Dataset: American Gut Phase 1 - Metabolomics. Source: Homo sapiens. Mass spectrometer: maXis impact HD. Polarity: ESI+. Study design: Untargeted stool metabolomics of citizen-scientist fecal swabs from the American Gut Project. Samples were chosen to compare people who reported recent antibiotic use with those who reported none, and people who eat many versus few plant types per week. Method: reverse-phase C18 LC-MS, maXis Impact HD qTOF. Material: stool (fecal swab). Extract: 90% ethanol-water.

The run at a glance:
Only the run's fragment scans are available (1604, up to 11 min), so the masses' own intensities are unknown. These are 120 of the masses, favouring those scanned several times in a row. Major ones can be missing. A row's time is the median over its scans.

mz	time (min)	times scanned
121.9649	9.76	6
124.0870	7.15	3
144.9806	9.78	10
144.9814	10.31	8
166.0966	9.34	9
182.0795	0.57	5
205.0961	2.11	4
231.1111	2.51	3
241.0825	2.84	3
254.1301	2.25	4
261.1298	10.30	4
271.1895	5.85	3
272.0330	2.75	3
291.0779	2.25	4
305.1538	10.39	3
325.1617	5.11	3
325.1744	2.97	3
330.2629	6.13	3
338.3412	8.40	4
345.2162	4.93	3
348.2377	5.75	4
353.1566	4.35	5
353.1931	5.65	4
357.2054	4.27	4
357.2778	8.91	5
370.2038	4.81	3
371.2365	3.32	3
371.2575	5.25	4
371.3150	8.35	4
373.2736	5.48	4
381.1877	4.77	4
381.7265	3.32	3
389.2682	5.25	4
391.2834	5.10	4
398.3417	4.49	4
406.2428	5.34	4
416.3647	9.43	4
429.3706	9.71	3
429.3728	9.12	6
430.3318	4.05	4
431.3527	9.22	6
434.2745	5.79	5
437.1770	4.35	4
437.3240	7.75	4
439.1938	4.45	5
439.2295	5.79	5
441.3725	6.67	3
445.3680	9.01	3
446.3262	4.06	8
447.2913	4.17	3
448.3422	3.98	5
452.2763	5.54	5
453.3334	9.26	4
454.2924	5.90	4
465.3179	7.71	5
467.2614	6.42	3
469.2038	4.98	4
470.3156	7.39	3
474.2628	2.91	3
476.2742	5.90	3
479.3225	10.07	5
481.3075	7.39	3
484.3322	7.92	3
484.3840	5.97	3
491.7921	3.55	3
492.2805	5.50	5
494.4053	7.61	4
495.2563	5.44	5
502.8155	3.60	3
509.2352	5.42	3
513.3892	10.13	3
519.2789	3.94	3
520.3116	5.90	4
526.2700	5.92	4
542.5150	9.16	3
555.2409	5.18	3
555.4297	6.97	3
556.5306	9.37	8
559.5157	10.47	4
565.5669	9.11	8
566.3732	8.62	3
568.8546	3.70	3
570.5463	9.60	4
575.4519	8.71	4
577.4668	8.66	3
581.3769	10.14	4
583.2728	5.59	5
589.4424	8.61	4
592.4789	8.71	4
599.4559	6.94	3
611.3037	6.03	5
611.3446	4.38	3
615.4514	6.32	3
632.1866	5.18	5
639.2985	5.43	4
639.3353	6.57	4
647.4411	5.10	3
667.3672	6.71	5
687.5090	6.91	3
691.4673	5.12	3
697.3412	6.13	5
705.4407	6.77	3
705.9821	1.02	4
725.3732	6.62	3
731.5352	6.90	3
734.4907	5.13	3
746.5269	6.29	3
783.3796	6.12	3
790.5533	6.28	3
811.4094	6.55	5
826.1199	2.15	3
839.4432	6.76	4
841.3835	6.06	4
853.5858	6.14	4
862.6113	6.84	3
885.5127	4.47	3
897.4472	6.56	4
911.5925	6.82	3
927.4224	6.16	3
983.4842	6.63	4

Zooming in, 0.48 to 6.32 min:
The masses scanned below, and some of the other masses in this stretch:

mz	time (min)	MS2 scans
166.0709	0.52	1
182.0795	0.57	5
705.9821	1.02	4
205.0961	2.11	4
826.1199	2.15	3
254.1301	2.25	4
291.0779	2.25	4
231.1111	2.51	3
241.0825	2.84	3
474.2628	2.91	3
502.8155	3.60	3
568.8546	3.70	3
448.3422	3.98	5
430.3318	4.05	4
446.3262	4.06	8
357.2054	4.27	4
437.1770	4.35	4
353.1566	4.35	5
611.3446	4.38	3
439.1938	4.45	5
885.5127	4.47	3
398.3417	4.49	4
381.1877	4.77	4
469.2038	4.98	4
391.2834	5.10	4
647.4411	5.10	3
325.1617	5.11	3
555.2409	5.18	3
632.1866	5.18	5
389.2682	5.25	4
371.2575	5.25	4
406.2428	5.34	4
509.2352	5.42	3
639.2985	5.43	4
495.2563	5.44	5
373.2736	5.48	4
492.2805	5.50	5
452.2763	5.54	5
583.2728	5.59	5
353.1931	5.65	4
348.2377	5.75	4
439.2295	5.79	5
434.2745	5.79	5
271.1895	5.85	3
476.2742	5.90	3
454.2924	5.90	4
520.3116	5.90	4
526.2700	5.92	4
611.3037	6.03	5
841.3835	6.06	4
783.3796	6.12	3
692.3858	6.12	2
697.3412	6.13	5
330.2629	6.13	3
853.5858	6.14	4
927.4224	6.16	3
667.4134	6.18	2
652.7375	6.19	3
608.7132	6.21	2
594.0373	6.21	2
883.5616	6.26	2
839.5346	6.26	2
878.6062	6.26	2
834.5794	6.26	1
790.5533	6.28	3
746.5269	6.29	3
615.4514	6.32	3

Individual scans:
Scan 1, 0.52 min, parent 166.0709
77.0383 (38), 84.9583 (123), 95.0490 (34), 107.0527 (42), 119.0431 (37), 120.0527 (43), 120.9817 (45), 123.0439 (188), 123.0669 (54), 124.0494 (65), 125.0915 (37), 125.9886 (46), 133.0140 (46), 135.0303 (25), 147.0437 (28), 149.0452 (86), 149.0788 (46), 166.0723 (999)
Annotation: No confident formula. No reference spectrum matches.

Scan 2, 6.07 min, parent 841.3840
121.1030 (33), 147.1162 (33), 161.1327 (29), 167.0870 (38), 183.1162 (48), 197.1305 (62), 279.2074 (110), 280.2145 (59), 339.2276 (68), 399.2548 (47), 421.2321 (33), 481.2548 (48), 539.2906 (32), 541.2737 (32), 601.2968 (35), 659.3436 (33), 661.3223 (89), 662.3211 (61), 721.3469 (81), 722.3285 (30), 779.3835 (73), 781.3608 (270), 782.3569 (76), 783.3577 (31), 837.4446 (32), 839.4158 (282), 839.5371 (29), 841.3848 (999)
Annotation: Precursor loses C2H4O2 to 781.3608. Low-mass fragments fit 147.1162 C11H15+. No confident formula. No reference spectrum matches.

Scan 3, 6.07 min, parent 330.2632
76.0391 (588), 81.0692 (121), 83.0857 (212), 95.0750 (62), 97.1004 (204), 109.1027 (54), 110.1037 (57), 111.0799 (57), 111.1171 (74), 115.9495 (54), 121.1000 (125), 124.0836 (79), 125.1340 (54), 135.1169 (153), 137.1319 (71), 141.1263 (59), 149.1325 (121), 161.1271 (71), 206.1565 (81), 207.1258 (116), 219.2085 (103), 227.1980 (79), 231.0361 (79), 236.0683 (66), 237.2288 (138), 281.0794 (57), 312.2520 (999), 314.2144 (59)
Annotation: Tentatively 3-hydroxyhexadecanoyl glycine, CCCCCCCCCCCCCC(O)CC(=O)NCC(=O)O or a related isomer (C18H35NO4, [M+H]+). Confidence 0.58.
Assigned peaks:
m/z 76.0391 C2H6NO2+
m/z 81.0692 C6H9+
m/z 83.0857 C6H11+
m/z 97.1004 C7H13+
m/z 111.0799 C7H11O+
m/z 111.1171 C8H15+
m/z 121.1000 C9H13+
m/z 135.1169 C10H15+
m/z 137.1319 C10H17+
m/z 141.1263 C9H17O+
m/z 149.1325 C11H17+
m/z 219.2085 C16H27+
m/z 227.1980 C14H27O2+
m/z 312.2520 C18H34NO3+ (loss of H2O)
Structure candidates for C18H35NO4 [M+H]+, most likely first:
3-hydroxyhexadecanoyl glycine, CCCCCCCCCCCCCC(O)CC(=O)NCC(=O)O: 0.22
something else: 0.78

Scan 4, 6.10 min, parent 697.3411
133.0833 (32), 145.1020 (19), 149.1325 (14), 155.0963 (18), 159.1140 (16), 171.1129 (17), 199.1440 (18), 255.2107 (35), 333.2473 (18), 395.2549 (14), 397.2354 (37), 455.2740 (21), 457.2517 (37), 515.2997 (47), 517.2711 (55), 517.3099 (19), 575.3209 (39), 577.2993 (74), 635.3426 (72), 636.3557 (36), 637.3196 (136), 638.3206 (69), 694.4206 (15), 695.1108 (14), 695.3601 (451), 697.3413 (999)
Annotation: Best ion formula, uncertain: C33H54NaO14+. This scan alone may not settle the call.

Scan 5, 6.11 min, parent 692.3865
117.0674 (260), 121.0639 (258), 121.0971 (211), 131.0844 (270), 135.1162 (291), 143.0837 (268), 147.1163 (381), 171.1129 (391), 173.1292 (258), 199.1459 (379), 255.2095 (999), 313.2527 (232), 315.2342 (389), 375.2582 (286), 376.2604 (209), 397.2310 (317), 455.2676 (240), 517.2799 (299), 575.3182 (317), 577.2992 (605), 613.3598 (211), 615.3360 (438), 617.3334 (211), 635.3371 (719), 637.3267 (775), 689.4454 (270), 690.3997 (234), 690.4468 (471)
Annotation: Best ion formula, uncertain: C33H58NO14+. This scan alone may not settle the call. Confidence 0.76.
Assigned peaks:
m/z 121.0639 C8H9O+
m/z 131.0844 C10H11+
m/z 135.1162 C10H15+
m/z 147.1163 C11H15+
m/z 199.1459 C15H19+
m/z 255.2095 C19H27+
m/z 313.2527 C22H33O+
m/z 376.2604 C26H34NO+
m/z 517.2799 C22H45O13+
m/z 575.3182 C32H47O9+
m/z 577.2992 C31H45O10+
m/z 615.3360 C31H51O12+ (loss of C2H7NO2)
m/z 637.3267 C29H51NO14+•

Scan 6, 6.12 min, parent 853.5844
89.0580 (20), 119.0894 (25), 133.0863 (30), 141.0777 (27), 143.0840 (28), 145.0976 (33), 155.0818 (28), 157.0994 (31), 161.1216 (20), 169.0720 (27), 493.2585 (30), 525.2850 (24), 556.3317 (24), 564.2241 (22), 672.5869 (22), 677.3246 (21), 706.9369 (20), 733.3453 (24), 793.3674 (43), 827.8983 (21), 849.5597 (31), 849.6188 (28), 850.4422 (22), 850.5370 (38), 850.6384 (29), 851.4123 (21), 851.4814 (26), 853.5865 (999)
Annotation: Best ion formula, uncertain: C42H86NaO15+. Another ion of the same compound would help confirm this.

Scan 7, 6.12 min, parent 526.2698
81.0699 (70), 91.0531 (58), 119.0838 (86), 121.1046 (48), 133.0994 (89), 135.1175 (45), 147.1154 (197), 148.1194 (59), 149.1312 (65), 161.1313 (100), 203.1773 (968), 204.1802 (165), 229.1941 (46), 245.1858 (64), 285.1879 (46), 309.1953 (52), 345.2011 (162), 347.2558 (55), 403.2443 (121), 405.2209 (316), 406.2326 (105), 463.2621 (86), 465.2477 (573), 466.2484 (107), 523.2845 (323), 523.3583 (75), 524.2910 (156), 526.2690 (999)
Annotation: Low-mass fragments fit 161.1313 C12H17+, 149.1312 C11H17+, 147.1154 C11H15+, 91.0531 C7H7+, 81.0699 C6H9+. No confident formula. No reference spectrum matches.

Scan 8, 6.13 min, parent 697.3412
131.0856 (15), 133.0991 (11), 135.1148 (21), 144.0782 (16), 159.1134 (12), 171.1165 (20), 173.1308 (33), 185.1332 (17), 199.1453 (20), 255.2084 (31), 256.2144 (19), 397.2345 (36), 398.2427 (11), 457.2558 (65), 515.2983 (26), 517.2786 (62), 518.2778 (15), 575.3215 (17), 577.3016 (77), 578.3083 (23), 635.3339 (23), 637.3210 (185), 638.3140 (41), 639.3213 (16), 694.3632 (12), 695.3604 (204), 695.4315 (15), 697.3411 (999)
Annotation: Best ion formula, uncertain: C33H54NaO14+. This scan alone may not settle the call. Confidence 0.74.
Assigned peaks:
m/z 131.0856 C10H11+
m/z 171.1165 C13H15+
m/z 173.1308 C13H17+
m/z 397.2345 C23H34NaO4+
m/z 457.2558 C25H38NaO6+
m/z 578.3083 C31H46O10+•
m/z 635.3339 C32H52NaO11+ (loss of CH2O3)
m/z 637.3210 C33H49O12+
m/z 697.3411 C33H54NaO14+ precursor

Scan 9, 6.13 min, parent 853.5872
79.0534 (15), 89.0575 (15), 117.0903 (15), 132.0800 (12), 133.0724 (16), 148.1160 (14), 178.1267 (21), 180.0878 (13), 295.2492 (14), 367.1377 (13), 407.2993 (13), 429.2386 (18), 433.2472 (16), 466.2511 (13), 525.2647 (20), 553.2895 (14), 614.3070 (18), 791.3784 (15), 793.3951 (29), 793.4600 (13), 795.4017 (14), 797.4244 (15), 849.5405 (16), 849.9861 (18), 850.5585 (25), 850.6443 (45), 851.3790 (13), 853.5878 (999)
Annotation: Low-mass fragments fit 132.0800 C9H10N+, 79.0534 C6H7+. No confident formula. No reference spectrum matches.

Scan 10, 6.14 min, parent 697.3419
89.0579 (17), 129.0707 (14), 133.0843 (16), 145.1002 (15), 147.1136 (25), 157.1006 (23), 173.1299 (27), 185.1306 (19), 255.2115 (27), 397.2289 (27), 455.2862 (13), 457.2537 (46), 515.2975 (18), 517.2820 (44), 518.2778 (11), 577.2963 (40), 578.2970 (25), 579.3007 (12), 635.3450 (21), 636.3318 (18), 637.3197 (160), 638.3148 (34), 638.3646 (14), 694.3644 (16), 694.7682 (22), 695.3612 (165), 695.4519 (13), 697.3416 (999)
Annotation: Best ion formula, uncertain: C33H54NaO14+. This scan alone may not settle the call. Confidence 0.74.
Assigned peaks:
m/z 133.0843 C6H13O3+
m/z 145.1002 C11H13+
m/z 157.1006 C12H13+
m/z 185.1306 C14H17+
m/z 457.2537 C25H38NaO6+
m/z 517.2820 C22H45O13+
m/z 697.3416 C33H54NaO14+ precursor

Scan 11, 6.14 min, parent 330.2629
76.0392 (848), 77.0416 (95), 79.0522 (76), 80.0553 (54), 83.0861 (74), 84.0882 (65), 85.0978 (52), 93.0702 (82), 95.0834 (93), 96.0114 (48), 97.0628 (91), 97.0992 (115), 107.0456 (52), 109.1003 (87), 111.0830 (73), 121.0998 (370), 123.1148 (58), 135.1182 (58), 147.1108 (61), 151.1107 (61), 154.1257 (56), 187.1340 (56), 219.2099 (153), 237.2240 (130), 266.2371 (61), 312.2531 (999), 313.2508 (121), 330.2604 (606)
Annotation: Tentatively 3-hydroxyhexadecanoyl glycine, CCCCCCCCCCCCCC(O)CC(=O)NCC(=O)O or a related isomer (C18H35NO4, [M+H]+). This scan alone may not settle the call. Confidence 0.54.
Assigned peaks:
m/z 76.0392 C2H6NO2+
m/z 83.0861 C6H11+
m/z 93.0702 C7H9+
m/z 109.1003 C8H13+
m/z 121.0998 C9H13+
m/z 151.1107 C10H15O+
m/z 219.2099 C16H27+
m/z 312.2531 C18H34NO3+ (loss of H2O)
m/z 330.2604 C18H36NO4+ precursor
Structure candidates for C18H35NO4 [M+H]+, most likely first:
3-hydroxyhexadecanoyl glycine, CCCCCCCCCCCCCC(O)CC(=O)NCC(=O)O: 0.19
something else: 0.81

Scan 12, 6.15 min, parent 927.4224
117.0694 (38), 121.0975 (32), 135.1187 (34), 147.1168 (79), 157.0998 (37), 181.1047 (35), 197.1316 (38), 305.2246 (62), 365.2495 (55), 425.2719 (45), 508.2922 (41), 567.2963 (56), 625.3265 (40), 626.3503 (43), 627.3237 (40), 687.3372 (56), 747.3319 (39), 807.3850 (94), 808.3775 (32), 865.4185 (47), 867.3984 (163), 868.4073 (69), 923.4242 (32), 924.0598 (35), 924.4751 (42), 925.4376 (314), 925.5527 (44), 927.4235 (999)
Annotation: Precursor loses C2H4O2 to 867.3984. Low-mass fragments fit 157.0998 C12H13+, 147.1168 C11H15+, 117.0694 C9H9+. No confident formula. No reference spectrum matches.

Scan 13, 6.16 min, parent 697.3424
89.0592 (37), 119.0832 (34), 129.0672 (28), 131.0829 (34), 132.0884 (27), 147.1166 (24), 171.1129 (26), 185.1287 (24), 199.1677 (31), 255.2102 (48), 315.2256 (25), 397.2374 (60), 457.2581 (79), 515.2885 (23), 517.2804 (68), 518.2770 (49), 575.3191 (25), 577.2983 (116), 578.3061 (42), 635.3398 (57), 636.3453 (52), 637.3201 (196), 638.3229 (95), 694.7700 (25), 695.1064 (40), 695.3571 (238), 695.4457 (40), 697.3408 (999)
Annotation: Best ion formula, uncertain: C33H54NaO14+. This scan alone may not settle the call. Confidence 0.71.
Assigned peaks:
m/z 89.0592 C4H9O2+
m/z 147.1166 C11H15+
m/z 199.1677 C12H23O2+
m/z 255.2102 C19H27+
m/z 517.2804 C22H45O13+
m/z 635.3398 C32H52NaO11+ (loss of CH2O3)
m/z 636.3453 C32H53NaO11+•
m/z 697.3408 C33H54NaO14+ precursor

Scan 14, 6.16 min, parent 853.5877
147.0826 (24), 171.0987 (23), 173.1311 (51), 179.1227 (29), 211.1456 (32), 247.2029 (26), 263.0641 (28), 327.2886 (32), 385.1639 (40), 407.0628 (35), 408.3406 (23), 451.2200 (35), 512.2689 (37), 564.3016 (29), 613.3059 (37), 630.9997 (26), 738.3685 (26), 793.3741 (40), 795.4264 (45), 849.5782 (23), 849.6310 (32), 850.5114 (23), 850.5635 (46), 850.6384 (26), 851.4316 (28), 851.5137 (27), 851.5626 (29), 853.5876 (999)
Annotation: Best ion formula, uncertain: C42H86NaO15+. Another ion of the same compound would help confirm this.

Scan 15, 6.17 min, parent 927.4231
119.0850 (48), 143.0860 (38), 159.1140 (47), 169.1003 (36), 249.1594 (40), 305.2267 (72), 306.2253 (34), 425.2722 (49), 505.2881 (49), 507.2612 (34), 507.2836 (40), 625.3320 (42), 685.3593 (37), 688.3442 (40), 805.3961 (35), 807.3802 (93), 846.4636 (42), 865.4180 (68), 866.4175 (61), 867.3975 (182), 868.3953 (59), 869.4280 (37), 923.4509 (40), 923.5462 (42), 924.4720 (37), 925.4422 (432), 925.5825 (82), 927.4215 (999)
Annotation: Best ion formula, uncertain: C43H68NaO20+. This scan alone may not settle the call. Confidence 0.70.
Assigned peaks:
m/z 119.0850 C9H11+
m/z 169.1003 C13H13+
m/z 305.2267 C23H29+
m/z 425.2722 C20H41O9+
m/z 625.3320 C34H50NaO9+
m/z 807.3802 C41H59O16+
m/z 865.4180 C42H66NaO17+ (loss of CH2O3)
m/z 866.4175 C42H67NaO17+•
m/z 927.4215 C43H68NaO20+ precursor

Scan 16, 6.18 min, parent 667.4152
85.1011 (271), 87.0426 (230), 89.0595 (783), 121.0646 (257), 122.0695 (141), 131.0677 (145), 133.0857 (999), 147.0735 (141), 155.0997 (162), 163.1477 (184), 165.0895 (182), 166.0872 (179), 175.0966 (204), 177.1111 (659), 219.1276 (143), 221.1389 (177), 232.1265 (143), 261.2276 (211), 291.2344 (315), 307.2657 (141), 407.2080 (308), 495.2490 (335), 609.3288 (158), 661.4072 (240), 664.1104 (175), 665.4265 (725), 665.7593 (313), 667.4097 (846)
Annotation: Low-mass fragments fit 163.1477 C12H19+, 133.0857 C6H13O3+, 121.0646 C8H9O+, 89.0595 C4H9O2+, 87.0426 C4H7O2+, 85.1011 C6H13+. Commonly read as 133.0857 (polyethylene glycol unit), 89.0595 (polyethylene glycol unit), though other structures fit. No confident formula. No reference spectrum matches.

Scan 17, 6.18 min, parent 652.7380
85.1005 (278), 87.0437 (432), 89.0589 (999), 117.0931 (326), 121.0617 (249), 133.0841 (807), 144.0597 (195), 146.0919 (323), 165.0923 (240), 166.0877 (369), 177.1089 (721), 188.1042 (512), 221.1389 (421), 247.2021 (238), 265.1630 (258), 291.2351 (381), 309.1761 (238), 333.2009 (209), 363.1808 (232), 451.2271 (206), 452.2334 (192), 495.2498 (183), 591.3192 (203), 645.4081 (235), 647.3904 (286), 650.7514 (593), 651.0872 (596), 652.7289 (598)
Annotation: Low-mass fragments fit 89.0589 C4H9O2+, 87.0437 C4H7O2+, 85.1005 C6H13+. Commonly read as 89.0589 (polyethylene glycol unit), though other structures fit. No confident formula. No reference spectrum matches.

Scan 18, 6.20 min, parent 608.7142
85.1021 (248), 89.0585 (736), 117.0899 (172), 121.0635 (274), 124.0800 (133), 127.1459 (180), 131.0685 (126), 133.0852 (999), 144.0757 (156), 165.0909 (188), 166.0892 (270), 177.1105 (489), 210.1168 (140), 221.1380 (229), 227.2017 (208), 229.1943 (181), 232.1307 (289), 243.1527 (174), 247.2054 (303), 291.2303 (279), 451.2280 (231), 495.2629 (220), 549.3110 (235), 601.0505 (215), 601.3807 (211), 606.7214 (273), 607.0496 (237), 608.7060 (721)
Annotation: Low-mass fragments fit 165.0909 C10H13O2+, 144.0757 C5H10N3O2+, 89.0585 C4H9O2+. Commonly read as 89.0585 (polyethylene glycol unit), though other structures fit. No confident formula. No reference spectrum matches.

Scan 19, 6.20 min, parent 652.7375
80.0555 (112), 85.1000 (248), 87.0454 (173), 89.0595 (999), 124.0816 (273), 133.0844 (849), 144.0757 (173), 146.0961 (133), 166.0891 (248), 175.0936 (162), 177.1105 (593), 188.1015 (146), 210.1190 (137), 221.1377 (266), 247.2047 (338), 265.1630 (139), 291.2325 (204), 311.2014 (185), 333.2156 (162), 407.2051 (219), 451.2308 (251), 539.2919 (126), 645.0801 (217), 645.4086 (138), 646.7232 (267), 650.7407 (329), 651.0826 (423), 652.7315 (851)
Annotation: Low-mass fragments fit 146.0961 C10H12N+, 144.0757 C5H10N3O2+, 89.0595 C4H9O2+, 85.1000 C6H13+. Commonly read as 89.0595 (polyethylene glycol unit), though other structures fit. No confident formula. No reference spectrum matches.

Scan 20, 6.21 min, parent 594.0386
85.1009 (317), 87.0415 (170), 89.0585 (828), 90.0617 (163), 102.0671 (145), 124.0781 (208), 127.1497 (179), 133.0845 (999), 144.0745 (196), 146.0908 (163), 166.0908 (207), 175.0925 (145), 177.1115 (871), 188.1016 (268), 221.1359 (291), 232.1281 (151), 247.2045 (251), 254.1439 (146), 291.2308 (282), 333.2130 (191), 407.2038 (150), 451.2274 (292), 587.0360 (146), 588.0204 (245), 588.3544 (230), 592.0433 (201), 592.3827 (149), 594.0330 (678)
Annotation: Low-mass fragments fit 146.0908 C5H12N3O2+, 89.0585 C4H9O2+, 85.1009 C6H13+. Commonly read as 89.0585 (polyethylene glycol unit), though other structures fit. No confident formula. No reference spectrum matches.

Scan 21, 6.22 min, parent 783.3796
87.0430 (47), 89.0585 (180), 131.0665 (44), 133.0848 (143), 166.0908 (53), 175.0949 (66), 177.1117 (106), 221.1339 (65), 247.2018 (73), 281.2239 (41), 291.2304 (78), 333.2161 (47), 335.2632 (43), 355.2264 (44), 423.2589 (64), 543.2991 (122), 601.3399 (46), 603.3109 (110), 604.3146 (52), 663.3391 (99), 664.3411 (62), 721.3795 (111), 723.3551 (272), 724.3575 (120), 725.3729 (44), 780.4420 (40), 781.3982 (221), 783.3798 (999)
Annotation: Best ion formula, uncertain: C39H59O16+. Confidence 0.57.
Assigned peaks:
m/z 87.0430 C4H7O2+
m/z 89.0585 C4H9O2+
m/z 133.0848 C6H13O3+
m/z 175.0949 C8H15O4+
m/z 177.1117 C8H17O4+
m/z 281.2239 C21H29+
m/z 291.2304 C19H31O2+
m/z 355.2264 C23H31O3+
m/z 423.2589 C20H39O9+
m/z 543.2991 C24H47O13+
m/z 601.3399 C27H53O14+
m/z 603.3109 C33H47O10+
m/z 664.3411 C35H52O12+•
m/z 721.3795 C38H57O13+ (loss of CH2O3)
m/z 723.3551 C37H55O14+ (loss of C2H4O2)
m/z 725.3729 C37H57O14+ (loss of C2H2O2)
m/z 783.3798 C39H59O16+ precursor
Structure candidates for C39H58O16 [M+H]+, most likely first:
COCC1C2(C)CCC3C(C)(C(OC(C)=O)C(OC(C)=O)C4(C)C3(O)CC(C)C3OC34C(=O)OC)C2C(OC(C)=O)C(OC(C)=O)C1(CO)C(C)OC(C)=O: 0.14
COCC1(C(C)OC(C)=O)C(OC(C)=O)C(OC(C)=O)C2C(C)(CCC3C2(C)C(OC(C)=O)C(OC(C)=O)C2(C)C3(O)CC(C)C3OC32C(=O)OC)C1CO: 0.08
something else: 0.78

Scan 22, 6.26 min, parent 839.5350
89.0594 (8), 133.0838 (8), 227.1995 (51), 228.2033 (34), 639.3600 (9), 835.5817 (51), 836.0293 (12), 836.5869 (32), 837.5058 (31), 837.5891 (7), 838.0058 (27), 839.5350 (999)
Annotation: Tentatively CCCCCCCCCCCC(=O)OCCOCCOCCOCCOCCOCCOCCOCCOCCOCCOCCOCCOCCOCCO or a related isomer (C40H80O16, [M+Na]+).

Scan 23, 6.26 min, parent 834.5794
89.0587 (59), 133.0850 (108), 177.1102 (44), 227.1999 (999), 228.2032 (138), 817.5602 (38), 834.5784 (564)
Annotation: Elutes with scan 22, and together they fit one molecule, C40H80O16, as [M+Na]+ there and [M+NH4]+ here. [M+NH4]+ of C40H80O16; probably CCCCCCCCCCCC(=O)OCCOCCOCCOCCOCCOCCOCCOCCOCCOCCOCCOCCOCCOCCO or a near isomer. Confidence 0.76.
Assigned peaks:
m/z 89.0587 C4H9O2+
m/z 133.0850 C6H13O3+
m/z 177.1102 C8H17O4+
m/z 227.1999 C14H27O2+
m/z 834.5784 C40H84NO16+ precursor

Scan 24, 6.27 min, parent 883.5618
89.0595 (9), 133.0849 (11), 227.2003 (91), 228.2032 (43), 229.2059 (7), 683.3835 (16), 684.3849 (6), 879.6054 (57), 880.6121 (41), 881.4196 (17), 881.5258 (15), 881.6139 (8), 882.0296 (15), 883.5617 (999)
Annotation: Tentatively CCCCCCCCCCCC(=O)OCCOCCOCCOCCOCCOCCOCCOCCOCCOCCOCCOCCOCCOCCOCCO or a related isomer (C42H84O17, [M+Na]+).

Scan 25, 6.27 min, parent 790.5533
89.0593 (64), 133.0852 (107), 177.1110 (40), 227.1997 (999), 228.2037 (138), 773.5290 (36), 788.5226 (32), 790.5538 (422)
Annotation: [M+NH4]+ of C38H76O15; probably CCCCCCCCCCCC(=O)OCCOCCOCCOCCOCCOCCOCCOCCOCCOCCOCCOCCOCCO or a near isomer. Confidence 0.74.
Assigned peaks:
m/z 89.0593 C4H9O2+
m/z 133.0852 C6H13O3+
m/z 177.1110 C8H17O4+
m/z 227.1997 C14H27O2+
m/z 790.5538 C38H80NO15+ precursor

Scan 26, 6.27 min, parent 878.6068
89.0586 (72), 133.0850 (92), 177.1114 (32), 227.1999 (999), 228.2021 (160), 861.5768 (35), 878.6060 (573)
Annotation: Appears at about the same time as scan 24, and together they fit one molecule, C42H84O17, as [M+Na]+ there and [M+NH4]+ here. [M+NH4]+ of C42H84O17; probably CCCCCCCCCCCC(=O)OCCOCCOCCOCCOCCOCCOCCOCCOCCOCCOCCOCCOCCOCCOCCO or a near isomer. Confidence 0.76.
Assigned peaks:
m/z 89.0586 C4H9O2+
m/z 133.0850 C6H13O3+
m/z 227.1999 C14H27O2+
m/z 878.6060 C42H88NO17+ precursor

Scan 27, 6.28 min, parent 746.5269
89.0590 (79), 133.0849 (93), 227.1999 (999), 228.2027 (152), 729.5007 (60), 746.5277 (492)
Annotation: [M+NH4]+ of C36H72O14; probably CCCCCCCCCCCC(=O)OCCOCCOCCOCCOCCOCCOCCOCCOCCOCCOCCOCCO or a near isomer. Confidence 0.72.
Assigned peaks:
m/z 89.0590 C4H9O2+
m/z 133.0849 C6H13O3+
m/z 227.1999 C14H27O2+
m/z 746.5277 C36H76NO14+ precursor

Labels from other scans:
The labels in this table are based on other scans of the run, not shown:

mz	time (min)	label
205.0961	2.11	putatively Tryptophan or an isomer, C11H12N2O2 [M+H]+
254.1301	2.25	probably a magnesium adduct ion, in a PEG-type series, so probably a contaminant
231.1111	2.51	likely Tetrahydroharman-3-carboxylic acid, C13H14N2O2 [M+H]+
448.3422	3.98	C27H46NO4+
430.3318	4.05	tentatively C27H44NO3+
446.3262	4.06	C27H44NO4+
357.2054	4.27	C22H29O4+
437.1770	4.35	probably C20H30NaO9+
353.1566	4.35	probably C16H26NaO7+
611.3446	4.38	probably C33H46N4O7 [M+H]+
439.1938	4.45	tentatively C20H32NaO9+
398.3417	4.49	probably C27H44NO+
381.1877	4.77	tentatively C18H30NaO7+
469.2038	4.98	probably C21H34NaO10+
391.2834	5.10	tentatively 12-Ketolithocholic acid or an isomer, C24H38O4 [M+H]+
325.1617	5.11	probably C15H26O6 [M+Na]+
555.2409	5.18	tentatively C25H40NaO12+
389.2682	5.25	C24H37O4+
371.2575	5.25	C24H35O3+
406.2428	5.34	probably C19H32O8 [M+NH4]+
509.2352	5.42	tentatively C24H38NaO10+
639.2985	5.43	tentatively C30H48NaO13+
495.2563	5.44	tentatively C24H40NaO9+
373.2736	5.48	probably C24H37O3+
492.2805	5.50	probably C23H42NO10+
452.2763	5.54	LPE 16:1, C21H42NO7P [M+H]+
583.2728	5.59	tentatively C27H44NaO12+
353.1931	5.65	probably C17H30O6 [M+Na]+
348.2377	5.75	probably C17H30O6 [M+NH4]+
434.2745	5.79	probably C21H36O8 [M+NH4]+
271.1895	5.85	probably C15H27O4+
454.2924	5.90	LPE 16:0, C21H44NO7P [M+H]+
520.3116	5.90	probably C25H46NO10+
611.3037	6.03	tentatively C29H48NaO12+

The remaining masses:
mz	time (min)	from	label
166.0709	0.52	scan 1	no label
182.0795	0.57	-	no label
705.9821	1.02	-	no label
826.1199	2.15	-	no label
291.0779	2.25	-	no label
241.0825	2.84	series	probably an ethoxylated polymer, in a series with steps of C2H4O
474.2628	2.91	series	probably an ethoxylated polymer, in a series with steps of C2H4O
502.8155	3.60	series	probably an ethoxylated polymer, in a series with steps of C2H4O
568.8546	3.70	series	probably an ethoxylated polymer, in a series with steps of C2H4O
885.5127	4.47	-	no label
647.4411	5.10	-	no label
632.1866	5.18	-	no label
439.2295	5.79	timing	probably [M+Na]+ of the molecule that gives 434.2745 (C21H36O8)
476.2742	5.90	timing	probably [M+Na]+ of the molecule that gives 454.2924 (LPE 16:0)
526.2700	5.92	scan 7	no label
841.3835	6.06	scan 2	no label
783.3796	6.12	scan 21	tentatively C39H59O16+
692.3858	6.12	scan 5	tentatively C33H58NO14+
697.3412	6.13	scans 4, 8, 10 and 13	tentatively C33H54NaO14+
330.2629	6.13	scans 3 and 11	tentatively 3-hydroxyhexadecanoyl glycine or an isomer, C18H35NO4 [M+H]+
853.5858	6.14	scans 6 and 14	tentatively C42H86NaO15+
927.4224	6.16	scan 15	tentatively C43H68NaO20+
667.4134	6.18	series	probably an ethoxylated polymer, in a series with steps of C2H4O
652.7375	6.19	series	probably an ethoxylated polymer, in a series with steps of C2H4O
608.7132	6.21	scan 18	no label
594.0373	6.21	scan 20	no label
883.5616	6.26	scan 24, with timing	probably [M+Na]+ of the molecule that gives 878.6062 (C42H84O17), usually a lab contaminant
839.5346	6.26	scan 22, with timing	probably [M+Na]+ of the molecule that gives 834.5794 (C40H80O16), usually a lab contaminant
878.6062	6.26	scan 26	likely CCCCCCCCCCCC(=O)OCCOCCOCCOCCOCCOCCOCCOCCOCCOCCOCCOCCOCCOCCOCCO or an isomer, C42H84O17 [M+NH4]+, usually a lab contaminant
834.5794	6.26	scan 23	likely CCCCCCCCCCCC(=O)OCCOCCOCCOCCOCCOCCOCCOCCOCCOCCOCCOCCOCCOCCO or an isomer, C40H80O16 [M+NH4]+, usually a lab contaminant
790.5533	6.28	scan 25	likely CCCCCCCCCCCC(=O)OCCOCCOCCOCCOCCOCCOCCOCCOCCOCCOCCOCCOCCO or an isomer, C38H76O15 [M+NH4]+, usually a lab contaminant
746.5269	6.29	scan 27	likely CCCCCCCCCCCC(=O)OCCOCCOCCOCCOCCOCCOCCOCCOCCOCCOCCOCCO or an isomer, C36H72O14 [M+NH4]+, usually a lab contaminant
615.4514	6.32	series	probably an ethoxylated polymer, in a series with steps of C2H4O

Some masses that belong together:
- At 5.79 min, 2 masses probably come from one molecule, C21H36O8: 434.2745 [M+NH4]+ and 439.2295 [M+Na]+.
- At 5.90 min, 2 masses probably come from one molecule, LPE 16:0 (C21H44NO7P): 454.2924 [M+H]+ and 476.2742 [M+Na]+.
- At 6.26 min, 2 masses probably come from one molecule, likely CCCCCCCCCCCC(=O)OCCOCCOCCOCCOCCOCCOCCOCCOCCOCCOCCOCCOCCOCCOCCO or an isomer (C42H84O17), usually a lab contaminant: 878.6062 [M+NH4]+ and 883.5616 [M+Na]+.
- At 6.26 min, 2 masses probably come from one molecule, likely CCCCCCCCCCCC(=O)OCCOCCOCCOCCOCCOCCOCCOCCOCCOCCOCCOCCOCCOCCO or an isomer (C40H80O16), usually a lab contaminant: 834.5794 [M+NH4]+ and 839.5346 [M+Na]+.